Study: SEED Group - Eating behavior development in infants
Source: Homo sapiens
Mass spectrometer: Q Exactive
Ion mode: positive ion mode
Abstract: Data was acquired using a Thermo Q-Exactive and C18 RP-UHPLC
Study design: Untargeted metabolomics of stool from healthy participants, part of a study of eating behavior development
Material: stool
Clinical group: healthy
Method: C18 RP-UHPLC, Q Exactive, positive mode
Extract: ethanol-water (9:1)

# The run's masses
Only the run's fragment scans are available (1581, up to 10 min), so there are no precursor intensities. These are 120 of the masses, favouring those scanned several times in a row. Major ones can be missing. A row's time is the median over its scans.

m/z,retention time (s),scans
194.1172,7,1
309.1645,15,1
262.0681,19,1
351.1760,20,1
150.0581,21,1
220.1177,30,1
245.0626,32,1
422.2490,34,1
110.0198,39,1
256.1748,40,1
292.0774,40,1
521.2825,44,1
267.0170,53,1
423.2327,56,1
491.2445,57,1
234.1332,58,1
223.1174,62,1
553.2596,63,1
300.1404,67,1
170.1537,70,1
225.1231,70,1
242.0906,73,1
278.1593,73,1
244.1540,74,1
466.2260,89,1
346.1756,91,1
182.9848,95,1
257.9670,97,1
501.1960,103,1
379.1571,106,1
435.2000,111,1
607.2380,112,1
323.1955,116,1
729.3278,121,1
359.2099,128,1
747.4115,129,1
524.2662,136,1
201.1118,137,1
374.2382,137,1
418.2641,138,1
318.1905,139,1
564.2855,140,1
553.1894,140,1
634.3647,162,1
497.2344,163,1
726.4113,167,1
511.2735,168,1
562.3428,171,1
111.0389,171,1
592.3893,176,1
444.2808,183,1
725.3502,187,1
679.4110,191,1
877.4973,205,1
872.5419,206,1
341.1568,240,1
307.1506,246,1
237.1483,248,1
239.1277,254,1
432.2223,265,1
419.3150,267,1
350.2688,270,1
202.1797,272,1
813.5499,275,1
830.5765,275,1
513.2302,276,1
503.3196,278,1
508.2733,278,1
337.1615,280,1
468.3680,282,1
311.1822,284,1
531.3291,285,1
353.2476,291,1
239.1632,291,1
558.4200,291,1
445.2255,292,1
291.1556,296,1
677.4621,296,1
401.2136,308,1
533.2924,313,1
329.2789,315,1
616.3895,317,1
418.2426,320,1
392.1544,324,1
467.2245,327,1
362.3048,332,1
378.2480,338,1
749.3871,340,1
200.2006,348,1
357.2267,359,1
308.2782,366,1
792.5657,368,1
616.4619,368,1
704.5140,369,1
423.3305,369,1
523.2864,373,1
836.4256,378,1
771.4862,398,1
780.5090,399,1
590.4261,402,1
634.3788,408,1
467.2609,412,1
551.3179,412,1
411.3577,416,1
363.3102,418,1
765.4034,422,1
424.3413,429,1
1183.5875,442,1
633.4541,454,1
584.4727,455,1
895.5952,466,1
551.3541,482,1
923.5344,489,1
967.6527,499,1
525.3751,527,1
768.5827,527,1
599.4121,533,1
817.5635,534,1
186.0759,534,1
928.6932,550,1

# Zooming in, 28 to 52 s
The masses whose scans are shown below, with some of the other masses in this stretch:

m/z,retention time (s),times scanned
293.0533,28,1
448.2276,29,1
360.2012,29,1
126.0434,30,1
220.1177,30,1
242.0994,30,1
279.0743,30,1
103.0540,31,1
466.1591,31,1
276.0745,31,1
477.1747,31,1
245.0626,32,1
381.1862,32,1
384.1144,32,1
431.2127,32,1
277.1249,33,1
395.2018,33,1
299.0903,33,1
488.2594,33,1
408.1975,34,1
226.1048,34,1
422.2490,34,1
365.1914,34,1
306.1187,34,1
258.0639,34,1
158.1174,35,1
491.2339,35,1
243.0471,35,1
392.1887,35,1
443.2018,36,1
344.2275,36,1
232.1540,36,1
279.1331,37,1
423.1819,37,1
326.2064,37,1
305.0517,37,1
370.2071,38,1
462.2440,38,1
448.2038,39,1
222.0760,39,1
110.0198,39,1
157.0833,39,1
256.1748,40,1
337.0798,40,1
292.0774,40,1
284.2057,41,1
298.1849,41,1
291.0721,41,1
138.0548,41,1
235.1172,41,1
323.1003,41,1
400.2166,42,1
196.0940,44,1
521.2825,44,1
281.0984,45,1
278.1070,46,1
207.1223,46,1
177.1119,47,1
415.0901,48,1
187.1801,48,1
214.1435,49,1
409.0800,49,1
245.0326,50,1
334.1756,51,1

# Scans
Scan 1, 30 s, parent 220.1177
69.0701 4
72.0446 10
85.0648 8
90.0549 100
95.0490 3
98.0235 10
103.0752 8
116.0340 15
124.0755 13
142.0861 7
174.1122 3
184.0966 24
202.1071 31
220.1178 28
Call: Assigned product ions: 202.1071 C9H16NO4+, 90.0549 C3H8NO2+. Level 2: pantothenic acid | C9H17NO5 | [M+H]+ | C(C)(C)(CO)C(O)C(=O)NCCC(=O)O. (Organooxygen compounds)

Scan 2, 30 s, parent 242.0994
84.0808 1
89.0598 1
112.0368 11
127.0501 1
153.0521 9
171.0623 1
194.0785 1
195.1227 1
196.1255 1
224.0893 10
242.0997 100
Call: Appears at about the same time as scan 1, and the two masses fit one molecule, C9H17NO5, as [M+H]+ there and [M+Na]+ here. The precursor loses H2O (water) to 224.0893. Level 2: pantothenic acid | C9H17NO5 | [M+Na]+ | CC(C)(CO)C(O)C(=O)NCCC(=O)O. Class: Organic oxygen compounds > Organooxygen compounds.

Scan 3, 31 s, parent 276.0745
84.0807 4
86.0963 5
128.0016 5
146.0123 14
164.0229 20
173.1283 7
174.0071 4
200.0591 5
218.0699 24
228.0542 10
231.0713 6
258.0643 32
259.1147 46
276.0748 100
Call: Neutral losses: H2O to 258.0643. Small ions: 86.0963 C5H12N+, 84.0807 C5H10N+. No confident formula. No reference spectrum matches.

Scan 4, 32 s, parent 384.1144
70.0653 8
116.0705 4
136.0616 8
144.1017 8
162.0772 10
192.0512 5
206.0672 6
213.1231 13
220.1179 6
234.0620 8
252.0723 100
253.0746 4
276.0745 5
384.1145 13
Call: Losses: C5H8O4 (an anhydropentose) to 252.0723. [M+H]+ of C14H17N5O8. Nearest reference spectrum S-N6-succinyladenosine, O=C(O)CC(Nc1ncnc2c1ncn2C1OC(CO)C(O)C1O)C(=O)O; the fit is partial, so an isomer is as likely. Compound class: Nucleosides, nucleotides, and analogues / Purine nucleosides.

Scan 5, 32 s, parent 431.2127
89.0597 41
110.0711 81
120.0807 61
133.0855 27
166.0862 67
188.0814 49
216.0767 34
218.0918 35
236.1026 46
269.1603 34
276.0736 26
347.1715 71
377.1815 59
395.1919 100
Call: Assigned ions: 395.1919 C18H27N4O6+, 347.1715 C17H23N4O4+, 166.0862 C9H12NO2+, 110.0711 C5H8N3+. Likely formula C18H30N4O8 ([M+H]+, ion C18H31N4O8+). Likely class: Carboxylic acids and derivatives.

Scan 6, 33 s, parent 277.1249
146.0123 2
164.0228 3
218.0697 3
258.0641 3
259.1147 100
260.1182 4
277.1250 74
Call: Neutral losses: H2O to 259.1147. Formula candidates: C16H21O2S+ 0.35. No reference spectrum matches.

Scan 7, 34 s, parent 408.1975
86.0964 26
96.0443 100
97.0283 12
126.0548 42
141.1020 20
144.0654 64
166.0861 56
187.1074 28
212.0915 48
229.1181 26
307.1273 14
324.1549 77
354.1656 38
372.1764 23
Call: Assigned product ions: 324.1549 C15H22N3O5+, 166.0861 C9H12NO2+, 144.0654 C6H10NO3+, 96.0443 C5H6NO+. Likely formula C16H29N3O9 ([M+H]+, ion C16H30N3O9+).

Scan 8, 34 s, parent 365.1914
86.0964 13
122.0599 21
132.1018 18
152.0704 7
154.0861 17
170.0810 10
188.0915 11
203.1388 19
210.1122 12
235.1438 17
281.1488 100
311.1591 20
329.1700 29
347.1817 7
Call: Assigned product ions: 329.1700 C15H25N2O6+, 311.1591 C15H23N2O5+, 281.1488 C14H21N2O4+, 203.1388 C9H19N2O3+, 132.1018 C6H14NO2+, 122.0599 C7H8NO+. Likely formula C15H28N2O8 ([M+H]+, ion C15H29N2O8+). Likely class: Carboxylic acids and derivatives.

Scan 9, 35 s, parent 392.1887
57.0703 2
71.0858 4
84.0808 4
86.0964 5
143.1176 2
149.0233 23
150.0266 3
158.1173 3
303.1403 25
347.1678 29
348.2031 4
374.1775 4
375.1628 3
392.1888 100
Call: Neutral losses: H2O to 374.1775, CH3NO to 347.1678. Likely formula C15H31NO9 ([M+Na]+, ion C15H31NNaO9+). Likely class: Carboxylic acids and derivatives. This ion alone may not settle the call.

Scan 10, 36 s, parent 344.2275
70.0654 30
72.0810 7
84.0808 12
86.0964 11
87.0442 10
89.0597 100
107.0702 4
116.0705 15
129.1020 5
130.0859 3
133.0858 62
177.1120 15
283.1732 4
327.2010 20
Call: Assigned product ions: 327.2010 C14H31O8+, 89.0597 C4H9O2+. The ion is C14H34NO8+. Likely class: Organooxygen compounds.

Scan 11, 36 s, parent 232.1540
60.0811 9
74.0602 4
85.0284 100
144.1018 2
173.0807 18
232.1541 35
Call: Assigned ions: 173.0807 C8H13O4+, 85.0284 C4H5O2+, 60.0811 C3H10N+. Level 3: CAR 4:0 | C11H21NO4 | [M+H]+.

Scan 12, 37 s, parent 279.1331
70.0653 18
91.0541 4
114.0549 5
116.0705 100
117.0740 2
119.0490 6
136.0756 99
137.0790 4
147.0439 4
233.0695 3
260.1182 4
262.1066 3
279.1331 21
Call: Fragment formulas: 136.0756 C8H10NO+, 119.0490 C8H7O+, 116.0705 C5H10NO2+, 70.0653 C4H8N+. The ion is C14H19N2O4+. Likely class: Carboxylic acids and derivatives. May be an in-source fragment.

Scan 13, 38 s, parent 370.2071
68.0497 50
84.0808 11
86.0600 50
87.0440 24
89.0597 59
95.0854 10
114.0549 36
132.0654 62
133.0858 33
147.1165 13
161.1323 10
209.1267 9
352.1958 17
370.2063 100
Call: Comes out with scan 9, and together they fit one molecule, C15H31NO9, as [M+Na]+ there and [M+H]+ here. So this ion is probably C15H32NO9+.

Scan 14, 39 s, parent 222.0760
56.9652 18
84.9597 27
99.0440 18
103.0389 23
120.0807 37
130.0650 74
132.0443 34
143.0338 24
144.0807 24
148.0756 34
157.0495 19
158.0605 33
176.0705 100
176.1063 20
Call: Peaks explained: 176.0705 C10H10NO2+, 130.0650 C9H8N+. Likely formula C11H11NO4 ([M+H]+, ion C11H12NO4+).
Candidates for C11H11NO4 [M+H]+, with the chance of each: Hyrtioerectine C, O=C(O)C(O)Cc1c[nH]c2ccc(O)cc12 0.08 | 4-(2-formamidophenyl)-4-oxobutanoic acid, O=CNc1ccccc1C(=O)CCC(=O)O 0.04 | other 0.88

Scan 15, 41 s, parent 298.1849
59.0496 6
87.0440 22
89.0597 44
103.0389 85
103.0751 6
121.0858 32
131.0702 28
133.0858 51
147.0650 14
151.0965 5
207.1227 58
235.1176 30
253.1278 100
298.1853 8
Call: Peaks explained: 253.1278 C10H21O7+, 103.0389 C4H7O3+. Likely formula C12H24O7 ([M+NH4]+, ion C12H28NO7+). Likely class: Carboxylic acids and derivatives.
Candidates for C12H24O7 [M+NH4]+, with the chance of each: CCOC(=O)COCCOCCOCCOCCO 0.48 | other 0.52

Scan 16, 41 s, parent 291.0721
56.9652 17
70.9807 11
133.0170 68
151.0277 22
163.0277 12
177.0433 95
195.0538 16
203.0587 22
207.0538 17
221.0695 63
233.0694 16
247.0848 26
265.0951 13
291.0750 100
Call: Probably not a sample metabolite as such: calcium adduct ion, CaC8H20O7Na+.

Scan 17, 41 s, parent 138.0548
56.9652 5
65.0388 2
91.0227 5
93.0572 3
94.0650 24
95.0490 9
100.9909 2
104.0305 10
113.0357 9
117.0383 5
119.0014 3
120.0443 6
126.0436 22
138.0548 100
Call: Neutral losses: H2O to 120.0443, HNCO to 95.0490, CO2 to 94.0650. Assigned product ions: 120.0443 C7H6NO+, 95.0490 C6H7O+, 94.0650 C6H8N+. The ion is C7H8NO2+.

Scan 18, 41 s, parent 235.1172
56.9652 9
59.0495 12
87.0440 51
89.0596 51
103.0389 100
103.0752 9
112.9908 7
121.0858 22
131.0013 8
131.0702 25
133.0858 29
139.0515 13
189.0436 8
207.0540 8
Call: Neutral losses: C6H10O4 to 89.0596. Fragments: 131.0702 C6H11O3+, 103.0389 C4H7O3+, 89.0596 C4H9O2+, 87.0440 C4H7O2+. Ion formula probably C10H19O6+.
Candidates, with the chance of each: O=C1COCCOCCOCCOCCO1 as [M+H]+ (in silico) 0.11 | O=C(CO)OCCOCCOCCOCCO as [M+H-H2O]+ 0.03 | other 0.86

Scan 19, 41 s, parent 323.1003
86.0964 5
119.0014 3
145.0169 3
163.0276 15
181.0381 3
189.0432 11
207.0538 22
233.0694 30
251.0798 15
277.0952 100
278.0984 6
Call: Likely metal adduct ion.

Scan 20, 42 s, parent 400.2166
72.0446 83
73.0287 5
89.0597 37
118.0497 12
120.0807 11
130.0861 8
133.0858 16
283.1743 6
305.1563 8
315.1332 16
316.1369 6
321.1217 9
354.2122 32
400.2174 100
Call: Fragments: 354.2122 C15H32NO8+, 283.1743 C12H27O7+, 89.0597 C4H9O2+, 73.0287 C3H5O2+. Formula only (level 4): ion C16H34NO10+; adduct uncertain.

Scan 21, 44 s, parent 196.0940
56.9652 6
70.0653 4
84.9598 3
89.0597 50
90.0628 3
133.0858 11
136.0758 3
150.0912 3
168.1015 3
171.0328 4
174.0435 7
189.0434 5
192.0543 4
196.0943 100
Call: Likely formula C8H15NO3 ([M+Na]+, ion C8H15NNaO3+). This ion alone may not settle the call.

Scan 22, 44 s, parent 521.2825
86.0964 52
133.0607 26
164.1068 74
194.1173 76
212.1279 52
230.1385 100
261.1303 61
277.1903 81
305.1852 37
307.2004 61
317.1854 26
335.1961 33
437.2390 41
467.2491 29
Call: Assigned product ions: 277.1903 C16H25N2O2+, 230.1385 C11H20NO4+. Likely formula C22H40N4O10 ([M+H]+, ion C22H41N4O10+). Likely class: Carboxylic acids and derivatives.

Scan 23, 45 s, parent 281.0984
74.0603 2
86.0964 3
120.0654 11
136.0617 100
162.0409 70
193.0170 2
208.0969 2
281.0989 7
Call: Fragments: 162.0409 C6H4N5O+, 136.0617 C5H6N5+, 120.0654 C4H10NO3+. [M+H]+ of C10H12N6O4; best candidate, uncertain: 3-hydroxy-2-(7H-purin-6-ylcarbamoylamino)butanoic acid, CC(O)C(NC(=O)Nc1ncnc2nc[nH]c12)C(=O)O.
Candidates for C10H12N6O4 [M+H]+, with the chance of each: 3-hydroxy-2-(7H-purin-6-ylcarbamoylamino)butanoic acid, CC(O)C(NC(=O)Nc1ncnc2nc[nH]c12)C(=O)O 0.66 | other 0.34

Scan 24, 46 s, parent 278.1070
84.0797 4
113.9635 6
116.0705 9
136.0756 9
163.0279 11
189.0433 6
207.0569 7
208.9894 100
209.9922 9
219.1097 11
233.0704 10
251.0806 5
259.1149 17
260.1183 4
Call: Small ions: 136.0756 C8H10NO+, 116.0705 C5H10NO2+. No confident formula. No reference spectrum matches.

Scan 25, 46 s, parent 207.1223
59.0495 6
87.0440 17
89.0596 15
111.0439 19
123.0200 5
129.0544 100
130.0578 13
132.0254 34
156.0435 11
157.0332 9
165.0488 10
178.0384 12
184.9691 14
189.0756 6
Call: Assigned product ions: 129.0544 C6H9O3+, 111.0439 C6H7O2+. Likely formula C9H18O5 ([M+H]+, ion C9H19O5+).

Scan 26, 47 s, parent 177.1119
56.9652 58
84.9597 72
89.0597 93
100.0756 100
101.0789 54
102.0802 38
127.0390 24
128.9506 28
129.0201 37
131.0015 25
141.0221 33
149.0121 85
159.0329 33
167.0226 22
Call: Ion formula probably C8H17O4+. Some main peaks are unassigned, so the spectrum may be mixed.

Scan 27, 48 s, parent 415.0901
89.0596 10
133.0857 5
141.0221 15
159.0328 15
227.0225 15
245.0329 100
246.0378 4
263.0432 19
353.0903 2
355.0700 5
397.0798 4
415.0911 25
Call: Likely metal adduct ion.

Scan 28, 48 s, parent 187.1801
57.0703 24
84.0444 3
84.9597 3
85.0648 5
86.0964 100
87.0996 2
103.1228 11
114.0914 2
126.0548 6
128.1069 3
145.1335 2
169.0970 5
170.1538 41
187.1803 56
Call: Fragment formulas: 170.1538 C10H20NO+, 103.1228 C5H15N2+, 86.0964 C5H12N+, 57.0703 C4H9+. Likely formula C10H22N2O ([M+H]+, ion C10H23N2O+).
Candidates for C10H22N2O [M+H]+, with the chance of each: C5:0 Cadaverine, CCCCC(=O)NCCCCCN (in silico) 0.06 | N-(5-aminopentyl)-3-methylbutanamide, CC(C)CC(=O)NCCCCCN (in silico) 0.05 | other 0.89

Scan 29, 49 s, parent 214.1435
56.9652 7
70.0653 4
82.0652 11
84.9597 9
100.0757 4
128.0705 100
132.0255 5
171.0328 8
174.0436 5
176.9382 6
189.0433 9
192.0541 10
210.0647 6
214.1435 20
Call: Assigned product ions: 128.0705 C6H10NO2+, 82.0652 C5H8N+. Likely formula C11H19NO3 ([M+H]+, ion C11H20NO3+). Likely class: Carboxylic acids and derivatives.

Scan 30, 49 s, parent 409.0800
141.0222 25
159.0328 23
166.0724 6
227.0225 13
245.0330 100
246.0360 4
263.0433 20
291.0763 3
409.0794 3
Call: Small ions: 166.0724 C6H8N5O+. Formula candidates: C16H17N4O7S+ 0.19. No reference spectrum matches.

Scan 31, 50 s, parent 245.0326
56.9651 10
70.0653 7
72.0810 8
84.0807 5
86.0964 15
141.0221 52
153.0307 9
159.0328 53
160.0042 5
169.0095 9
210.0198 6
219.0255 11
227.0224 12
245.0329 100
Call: Neutral losses: H2O to 227.0224, C3H2O3 to 159.0328. Small ions: 70.0653 C4H8N+. No confident formula. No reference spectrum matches.

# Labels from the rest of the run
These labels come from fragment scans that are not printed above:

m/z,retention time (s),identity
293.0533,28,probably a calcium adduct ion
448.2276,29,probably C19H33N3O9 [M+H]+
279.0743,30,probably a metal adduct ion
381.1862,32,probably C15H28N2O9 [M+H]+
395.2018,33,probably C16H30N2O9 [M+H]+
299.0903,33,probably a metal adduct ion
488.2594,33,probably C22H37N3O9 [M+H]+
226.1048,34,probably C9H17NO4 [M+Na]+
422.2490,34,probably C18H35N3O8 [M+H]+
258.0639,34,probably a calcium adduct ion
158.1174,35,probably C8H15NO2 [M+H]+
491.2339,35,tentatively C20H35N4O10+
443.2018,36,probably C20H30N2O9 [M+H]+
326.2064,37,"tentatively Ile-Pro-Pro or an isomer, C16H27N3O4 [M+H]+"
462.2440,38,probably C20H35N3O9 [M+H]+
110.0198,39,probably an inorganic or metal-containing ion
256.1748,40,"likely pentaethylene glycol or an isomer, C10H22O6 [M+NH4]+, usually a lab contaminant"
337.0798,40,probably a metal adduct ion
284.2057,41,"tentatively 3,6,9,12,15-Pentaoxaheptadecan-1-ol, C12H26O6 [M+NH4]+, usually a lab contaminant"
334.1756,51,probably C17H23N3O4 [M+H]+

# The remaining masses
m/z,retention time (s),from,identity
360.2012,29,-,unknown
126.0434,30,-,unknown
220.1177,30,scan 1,"putatively pantothenic acid, C9H17NO5 [M+H]+"
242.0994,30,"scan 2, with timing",probably [M+Na]+ of the molecule that gives 220.1177 (putatively pantothenic acid)
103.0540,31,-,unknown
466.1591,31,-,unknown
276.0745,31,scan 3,unknown
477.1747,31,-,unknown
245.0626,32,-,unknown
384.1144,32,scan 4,"tentatively S-N6-succinyladenosine or an isomer, C14H17N5O8 [M+H]+"
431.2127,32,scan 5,probably C18H30N4O8 [M+H]+
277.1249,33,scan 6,unknown
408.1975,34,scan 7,probably C16H29N3O9 [M+H]+
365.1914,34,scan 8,probably C15H28N2O8 [M+H]+
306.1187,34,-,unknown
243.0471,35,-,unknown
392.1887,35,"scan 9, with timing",probably [M+Na]+ of the molecule that gives 370.2071 (C15H31NO9)
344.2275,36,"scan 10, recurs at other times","C14H34NO8+ (perhaps background, or a peak's tail)"
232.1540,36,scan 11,"CAR 4:0, C11H21NO4 [M+H]+"
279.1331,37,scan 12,C14H19N2O4+
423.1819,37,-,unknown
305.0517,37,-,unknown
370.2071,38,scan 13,probably C15H31NO9 [M+H]+
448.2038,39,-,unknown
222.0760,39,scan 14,probably C11H11NO4 [M+H]+
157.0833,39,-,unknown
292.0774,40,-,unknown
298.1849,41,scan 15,probably C12H24O7 [M+NH4]+
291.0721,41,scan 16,probably a calcium adduct ion
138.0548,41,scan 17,probably C7H8NO2+
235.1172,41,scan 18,tentatively C10H19O6+
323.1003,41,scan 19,probably a metal adduct ion
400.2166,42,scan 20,C16H34NO10+
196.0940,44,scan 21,probably C8H15NO3 [M+Na]+
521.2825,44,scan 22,probably C22H40N4O10 [M+H]+
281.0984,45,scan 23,"tentatively 3-hydroxy-2-(7H-purin-6-ylcarbamoylamino)butanoic acid, C10H12N6O4 [M+H]+"
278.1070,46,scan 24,unknown
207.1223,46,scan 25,probably C9H18O5 [M+H]+
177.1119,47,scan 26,tentatively C8H17O4+ (the spectrum may be mixed)
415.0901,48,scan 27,probably a metal adduct ion
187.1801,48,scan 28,probably C10H22N2O [M+H]+
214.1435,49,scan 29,probably C11H19NO3 [M+H]+
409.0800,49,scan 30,unknown
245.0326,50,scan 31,unknown

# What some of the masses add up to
- At 30 s, 2 masses probably come from one molecule, putatively pantothenic acid (C9H17NO5): 220.1177 [M+H]+ and 242.0994 [M+Na]+.
- At 38 s, 2 masses probably come from one molecule, C15H31NO9: 370.2071 [M+H]+ and 392.1887 [M+Na]+.